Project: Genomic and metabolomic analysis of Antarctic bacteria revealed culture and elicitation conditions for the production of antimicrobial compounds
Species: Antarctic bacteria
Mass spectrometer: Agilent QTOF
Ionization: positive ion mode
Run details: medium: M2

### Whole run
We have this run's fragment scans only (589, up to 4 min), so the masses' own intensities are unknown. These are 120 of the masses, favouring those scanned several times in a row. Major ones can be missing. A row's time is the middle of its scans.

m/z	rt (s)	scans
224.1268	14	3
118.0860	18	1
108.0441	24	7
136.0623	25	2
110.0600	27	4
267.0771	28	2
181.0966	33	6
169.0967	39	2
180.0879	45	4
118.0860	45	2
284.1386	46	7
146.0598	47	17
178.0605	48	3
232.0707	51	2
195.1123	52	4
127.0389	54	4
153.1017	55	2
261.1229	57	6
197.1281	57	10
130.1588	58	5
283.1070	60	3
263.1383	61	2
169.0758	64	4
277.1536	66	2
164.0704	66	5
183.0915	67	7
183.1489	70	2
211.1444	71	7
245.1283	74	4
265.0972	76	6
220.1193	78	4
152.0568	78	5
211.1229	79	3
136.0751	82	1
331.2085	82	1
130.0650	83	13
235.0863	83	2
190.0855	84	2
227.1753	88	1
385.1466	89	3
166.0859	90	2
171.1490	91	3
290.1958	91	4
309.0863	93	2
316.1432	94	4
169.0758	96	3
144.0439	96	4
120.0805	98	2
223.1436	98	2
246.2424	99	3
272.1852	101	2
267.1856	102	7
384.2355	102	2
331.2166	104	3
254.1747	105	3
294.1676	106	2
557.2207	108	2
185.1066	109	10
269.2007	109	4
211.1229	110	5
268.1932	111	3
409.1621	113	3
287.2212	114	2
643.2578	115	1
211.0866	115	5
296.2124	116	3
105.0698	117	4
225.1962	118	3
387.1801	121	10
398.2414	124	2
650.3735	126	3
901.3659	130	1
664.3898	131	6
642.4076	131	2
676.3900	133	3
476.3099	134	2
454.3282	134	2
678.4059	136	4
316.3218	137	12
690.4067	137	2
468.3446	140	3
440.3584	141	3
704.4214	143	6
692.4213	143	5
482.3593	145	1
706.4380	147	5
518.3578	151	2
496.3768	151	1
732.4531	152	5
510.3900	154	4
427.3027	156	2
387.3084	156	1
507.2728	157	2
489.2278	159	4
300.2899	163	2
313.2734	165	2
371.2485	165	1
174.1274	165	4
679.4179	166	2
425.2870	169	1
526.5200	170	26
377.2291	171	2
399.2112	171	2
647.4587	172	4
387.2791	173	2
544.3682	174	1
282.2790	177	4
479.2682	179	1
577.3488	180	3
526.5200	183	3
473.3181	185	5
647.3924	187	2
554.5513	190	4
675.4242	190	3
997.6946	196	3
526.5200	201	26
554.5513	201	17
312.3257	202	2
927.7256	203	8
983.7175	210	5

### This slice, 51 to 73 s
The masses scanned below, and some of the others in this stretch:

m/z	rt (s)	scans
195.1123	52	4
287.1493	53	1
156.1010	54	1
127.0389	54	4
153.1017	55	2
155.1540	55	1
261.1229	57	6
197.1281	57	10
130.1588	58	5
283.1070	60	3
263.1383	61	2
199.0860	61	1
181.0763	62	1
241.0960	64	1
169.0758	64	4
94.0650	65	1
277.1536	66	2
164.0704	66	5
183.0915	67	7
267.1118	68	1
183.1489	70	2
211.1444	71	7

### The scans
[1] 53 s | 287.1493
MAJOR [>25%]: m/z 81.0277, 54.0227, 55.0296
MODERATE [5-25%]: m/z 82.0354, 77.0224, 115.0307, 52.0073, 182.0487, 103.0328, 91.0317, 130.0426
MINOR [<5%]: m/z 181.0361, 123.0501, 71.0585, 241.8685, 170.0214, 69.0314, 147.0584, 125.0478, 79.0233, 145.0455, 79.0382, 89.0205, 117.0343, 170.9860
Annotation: Low-mass fragments fit 77.0224 C2H5O3+, 55.0296 C2H3N2+.

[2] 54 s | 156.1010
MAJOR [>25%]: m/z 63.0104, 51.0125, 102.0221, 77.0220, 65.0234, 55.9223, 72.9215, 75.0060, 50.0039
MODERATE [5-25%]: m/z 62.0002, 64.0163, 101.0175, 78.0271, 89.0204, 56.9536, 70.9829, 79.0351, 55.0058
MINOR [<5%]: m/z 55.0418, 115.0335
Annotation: Ion formula probably C8H14NO2+. Much of the strong signal is not assigned to this ion.

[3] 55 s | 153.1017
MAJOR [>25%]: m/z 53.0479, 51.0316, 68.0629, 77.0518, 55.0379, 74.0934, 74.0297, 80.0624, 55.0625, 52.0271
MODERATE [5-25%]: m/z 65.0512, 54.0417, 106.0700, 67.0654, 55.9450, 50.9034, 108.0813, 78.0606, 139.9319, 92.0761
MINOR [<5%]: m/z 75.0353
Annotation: Ion formula probably C8H13N2O+. A better scan would help confirm this. Much of the strong signal is not assigned to this ion.

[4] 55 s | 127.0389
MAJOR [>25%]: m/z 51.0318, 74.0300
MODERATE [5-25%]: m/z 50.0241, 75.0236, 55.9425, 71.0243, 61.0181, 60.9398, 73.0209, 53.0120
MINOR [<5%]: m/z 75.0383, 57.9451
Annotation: Ion formula probably C6H7O3+. A better scan would help confirm this. Much of the strong signal is not assigned to this ion.

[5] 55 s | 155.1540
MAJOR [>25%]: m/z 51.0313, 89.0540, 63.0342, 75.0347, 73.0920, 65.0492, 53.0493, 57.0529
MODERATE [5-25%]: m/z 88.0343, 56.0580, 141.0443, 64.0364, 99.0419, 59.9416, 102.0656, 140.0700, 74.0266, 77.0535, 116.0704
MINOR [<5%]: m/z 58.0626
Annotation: The ion is C9H19N2+. A better scan would help confirm this. Much of the strong signal is not assigned to this ion.

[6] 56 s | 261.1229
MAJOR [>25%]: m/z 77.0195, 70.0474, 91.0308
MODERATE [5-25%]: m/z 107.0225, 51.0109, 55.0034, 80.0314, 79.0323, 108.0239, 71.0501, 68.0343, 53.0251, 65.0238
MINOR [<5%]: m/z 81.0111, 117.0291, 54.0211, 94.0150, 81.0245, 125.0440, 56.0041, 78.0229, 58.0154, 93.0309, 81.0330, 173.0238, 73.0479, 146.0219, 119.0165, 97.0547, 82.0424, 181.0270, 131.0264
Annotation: The ion is C14H17N2O3+. A better scan would help confirm this. Much of the strong signal is not assigned to this ion.

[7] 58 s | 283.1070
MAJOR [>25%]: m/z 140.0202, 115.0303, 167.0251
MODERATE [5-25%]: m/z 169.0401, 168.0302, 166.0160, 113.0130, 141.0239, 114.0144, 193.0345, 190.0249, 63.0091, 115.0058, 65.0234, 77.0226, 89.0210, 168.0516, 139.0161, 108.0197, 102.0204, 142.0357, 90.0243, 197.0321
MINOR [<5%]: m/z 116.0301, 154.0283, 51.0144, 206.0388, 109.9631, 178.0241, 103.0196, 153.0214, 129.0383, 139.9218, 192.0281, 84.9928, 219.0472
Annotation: Likely formula C16H14N2O3 ([M+H]+, ion C16H15N2O3+). Confidence 0.89. Class: Harmala alkaloids. A better scan would help confirm this.
Peaks:
  m/z 63.0091 CH3O3+
  m/z 65.0234 CH5O3+
  m/z 77.0226 C2H5O3+

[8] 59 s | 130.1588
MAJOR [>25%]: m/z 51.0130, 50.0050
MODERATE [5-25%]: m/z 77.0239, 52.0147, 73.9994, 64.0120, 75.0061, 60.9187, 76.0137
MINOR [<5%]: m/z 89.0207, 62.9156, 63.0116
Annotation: Ion formula probably C8H20N+. Much of the strong signal is not assigned to this ion.

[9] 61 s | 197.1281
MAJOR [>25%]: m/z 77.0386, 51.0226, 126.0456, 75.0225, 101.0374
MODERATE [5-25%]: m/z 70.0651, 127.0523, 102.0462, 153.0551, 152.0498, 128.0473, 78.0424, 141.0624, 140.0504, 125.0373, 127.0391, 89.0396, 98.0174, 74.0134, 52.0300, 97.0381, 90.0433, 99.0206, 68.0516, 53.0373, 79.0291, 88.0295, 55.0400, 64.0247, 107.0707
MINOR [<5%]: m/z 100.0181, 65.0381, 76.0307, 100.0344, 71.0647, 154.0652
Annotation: Likely formula C10H16N2O2 ([M+H]+, ion C10H17N2O2+). Confidence 0.80.
Peaks:
  m/z 51.0226 C4H3+ loss of C6H14N2O2
  m/z 53.0373 C4H5+ loss of C6H12N2O2
  m/z 65.0381 C5H5+ loss of C5H12N2O2
  m/z 70.0651 C4H8N+ loss of C6H9NO2
  m/z 77.0386 C6H5+ loss of C4H12N2O2
  m/z 79.0291 C4H3N2+ loss of C6H14O2
  m/z 89.0396 C7H5+
  m/z 97.0381 C4H5N2O+ loss of C6H12O
  m/z 101.0374 C8H5+

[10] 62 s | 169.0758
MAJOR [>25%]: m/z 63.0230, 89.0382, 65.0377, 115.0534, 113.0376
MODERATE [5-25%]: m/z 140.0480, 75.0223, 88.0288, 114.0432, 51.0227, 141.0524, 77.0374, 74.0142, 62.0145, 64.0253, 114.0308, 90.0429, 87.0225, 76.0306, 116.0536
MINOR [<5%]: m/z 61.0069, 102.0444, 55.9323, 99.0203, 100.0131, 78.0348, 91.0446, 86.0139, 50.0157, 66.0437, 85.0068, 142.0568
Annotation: Tentatively Norharman, c1ccc2c(c1)[nH]c1cnccc12 (C11H8N2, [M+H]+). Confidence 0.53.
Chance of each structure for C11H8N2 [M+H]+:
  Norharman, c1ccc2c(c1)[nH]c1cnccc12 (0.53)
  C1=Cc2c[nH]c3cccc(c23)C=N1 (0.04)
  not listed (0.43)
Peaks:
  m/z 51.0227 C4H3+ loss of C7H6N2
  m/z 63.0230 C5H3+ loss of C6H6N2
  m/z 65.0377 C5H5+ loss of C6H4N2
  m/z 77.0374 C6H5+ loss of C5H4N2
  m/z 89.0382 C7H5+ loss of C4H4N2
  m/z 113.0376 C9H5+ loss of C2H4N2
  m/z 115.0534 C9H7+ loss of C2H2N2
  m/z 140.0480 C10H6N+ loss of CH3N

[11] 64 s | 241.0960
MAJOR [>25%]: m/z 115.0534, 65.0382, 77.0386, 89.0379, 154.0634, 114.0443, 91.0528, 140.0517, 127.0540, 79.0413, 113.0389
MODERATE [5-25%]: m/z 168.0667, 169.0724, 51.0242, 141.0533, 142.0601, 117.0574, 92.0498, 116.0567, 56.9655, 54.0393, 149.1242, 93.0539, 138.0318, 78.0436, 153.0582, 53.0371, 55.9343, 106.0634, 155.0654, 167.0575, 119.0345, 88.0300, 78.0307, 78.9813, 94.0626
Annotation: Ion formula probably C14H13N2O2+. Confidence 0.58.
Peaks:
  m/z 51.0242 C4H3+ loss of C10H10N2O2
  m/z 53.0371 C4H5+ loss of C10H8N2O2
  m/z 65.0382 C5H5+ loss of C9H8N2O2
  m/z 77.0386 C6H5+ loss of C8H8N2O2
  m/z 89.0379 C7H5+ loss of C7H8N2O2
  m/z 91.0528 C7H7+ loss of C7H6N2O2
  m/z 92.0498 C6H6N+ loss of C8H7NO2
  m/z 106.0634 C7H8N+ loss of C7H5NO2
  m/z 113.0389 C9H5+ loss of C5H8N2O2
  m/z 115.0534 C9H7+ loss of C5H6N2O2
  m/z 127.0540 C10H7+ loss of C4H6N2O2
  m/z 154.0634 C11H8N+ loss of C3H5NO2

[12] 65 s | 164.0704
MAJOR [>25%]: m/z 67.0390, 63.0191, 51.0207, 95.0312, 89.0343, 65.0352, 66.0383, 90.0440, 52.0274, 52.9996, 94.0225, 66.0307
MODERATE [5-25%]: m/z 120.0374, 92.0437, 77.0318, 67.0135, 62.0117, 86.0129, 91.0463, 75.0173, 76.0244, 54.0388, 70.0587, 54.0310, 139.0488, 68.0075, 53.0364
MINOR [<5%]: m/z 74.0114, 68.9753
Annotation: The ion is C9H10NO2+. A better scan would help confirm this. Much of the strong signal is not assigned to this ion.

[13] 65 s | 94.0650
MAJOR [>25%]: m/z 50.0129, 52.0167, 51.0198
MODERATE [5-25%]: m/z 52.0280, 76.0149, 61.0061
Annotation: The ion is C6H8N+. A better scan would help confirm this. Much of the strong signal is not assigned to this ion.

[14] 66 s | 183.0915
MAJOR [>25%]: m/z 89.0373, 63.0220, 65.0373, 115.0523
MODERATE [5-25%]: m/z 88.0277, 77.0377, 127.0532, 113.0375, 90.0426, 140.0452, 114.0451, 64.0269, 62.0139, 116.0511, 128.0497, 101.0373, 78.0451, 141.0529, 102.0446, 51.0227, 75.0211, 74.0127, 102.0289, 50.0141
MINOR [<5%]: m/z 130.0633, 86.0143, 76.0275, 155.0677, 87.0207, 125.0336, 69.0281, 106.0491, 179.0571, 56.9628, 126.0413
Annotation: Tentatively Harman, Cc1nccc2c1[nH]c1ccccc12 (C12H10N2, [M+H]+). Confidence 0.53.
Chance of each structure for C12H10N2 [M+H]+:
  Harman, Cc1nccc2c1[nH]c1ccccc12 (0.53)
  Marinoquinoline A, Cc1nc2ccccc2c2cc[nH]c12 (0.03)
  not listed (0.44)
Peaks:
  m/z 51.0227 C4H3+ loss of C8H8N2
  m/z 63.0220 C5H3+ loss of C7H8N2
  m/z 65.0373 C5H5+ loss of C7H6N2
  m/z 77.0377 C6H5+ loss of C6H6N2
  m/z 89.0373 C7H5+ loss of C5H6N2
  m/z 101.0373 C8H5+ loss of C4H6N2
  m/z 113.0375 C9H5+ loss of C3H6N2
  m/z 115.0523 C9H7+ loss of C3H4N2
  m/z 127.0532 C10H7+ loss of C2H4N2
  m/z 128.0497 C9H6N+ loss of C3H5N
  m/z 130.0633 C9H8N+ loss of C3H3N

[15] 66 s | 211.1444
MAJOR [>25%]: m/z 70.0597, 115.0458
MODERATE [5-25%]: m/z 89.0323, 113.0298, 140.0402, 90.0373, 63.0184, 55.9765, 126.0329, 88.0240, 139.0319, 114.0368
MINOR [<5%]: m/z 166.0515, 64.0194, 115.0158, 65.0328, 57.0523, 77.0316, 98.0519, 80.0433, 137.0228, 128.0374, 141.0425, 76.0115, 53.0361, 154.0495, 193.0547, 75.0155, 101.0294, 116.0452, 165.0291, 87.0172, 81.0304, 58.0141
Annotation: Ion formula probably C11H19N2O2+. A better scan would help confirm this. Much of the strong signal is not assigned to this ion.

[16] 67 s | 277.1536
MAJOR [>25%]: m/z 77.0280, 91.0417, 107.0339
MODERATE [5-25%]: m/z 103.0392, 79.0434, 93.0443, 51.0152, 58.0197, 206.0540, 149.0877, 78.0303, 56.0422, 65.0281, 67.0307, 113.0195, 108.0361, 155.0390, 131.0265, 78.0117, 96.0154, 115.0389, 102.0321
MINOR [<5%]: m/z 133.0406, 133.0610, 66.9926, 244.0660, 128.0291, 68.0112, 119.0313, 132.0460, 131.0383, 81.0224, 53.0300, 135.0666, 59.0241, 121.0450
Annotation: The ion is C15H21N2O3+. A better scan would help confirm this. Much of the strong signal is not assigned to this ion.

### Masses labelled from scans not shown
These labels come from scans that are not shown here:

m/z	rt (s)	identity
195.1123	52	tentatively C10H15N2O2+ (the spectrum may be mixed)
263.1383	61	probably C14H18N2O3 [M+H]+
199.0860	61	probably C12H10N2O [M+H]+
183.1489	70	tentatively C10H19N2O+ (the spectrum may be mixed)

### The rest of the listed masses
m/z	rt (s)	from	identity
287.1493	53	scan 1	unknown
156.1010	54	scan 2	tentatively C8H14NO2+ (the spectrum may be mixed)
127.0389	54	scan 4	tentatively C6H7O3+ (the spectrum may be mixed)
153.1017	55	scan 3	tentatively C8H13N2O+ (the spectrum may be mixed)
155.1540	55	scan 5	probably C9H19N2+ (the spectrum may be mixed)
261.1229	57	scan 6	probably C14H17N2O3+ (the spectrum may be mixed)
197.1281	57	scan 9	probably C10H16N2O2 [M+H]+
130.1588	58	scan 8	tentatively C8H20N+ (the spectrum may be mixed)
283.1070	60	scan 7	probably C16H14N2O3 [M+H]+
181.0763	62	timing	probably [M+H-H2O]+ of the molecule that gives 199.0860 (C12H10N2O)
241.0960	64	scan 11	tentatively C14H13N2O2+
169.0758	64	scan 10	tentatively Norharman, C11H8N2 [M+H]+
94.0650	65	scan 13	probably C6H8N+ (the spectrum may be mixed)
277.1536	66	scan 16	probably C15H21N2O3+ (the spectrum may be mixed)
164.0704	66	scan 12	probably C9H10NO2+ (the spectrum may be mixed)
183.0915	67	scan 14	tentatively Harman, C12H10N2 [M+H]+
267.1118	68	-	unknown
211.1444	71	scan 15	tentatively C11H19N2O2+ (the spectrum may be mixed)

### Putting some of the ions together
- At 61 s, 2 masses probably come from one molecule, C12H10N2O: 199.0860 [M+H]+ and 181.0763 [M+H-H2O]+.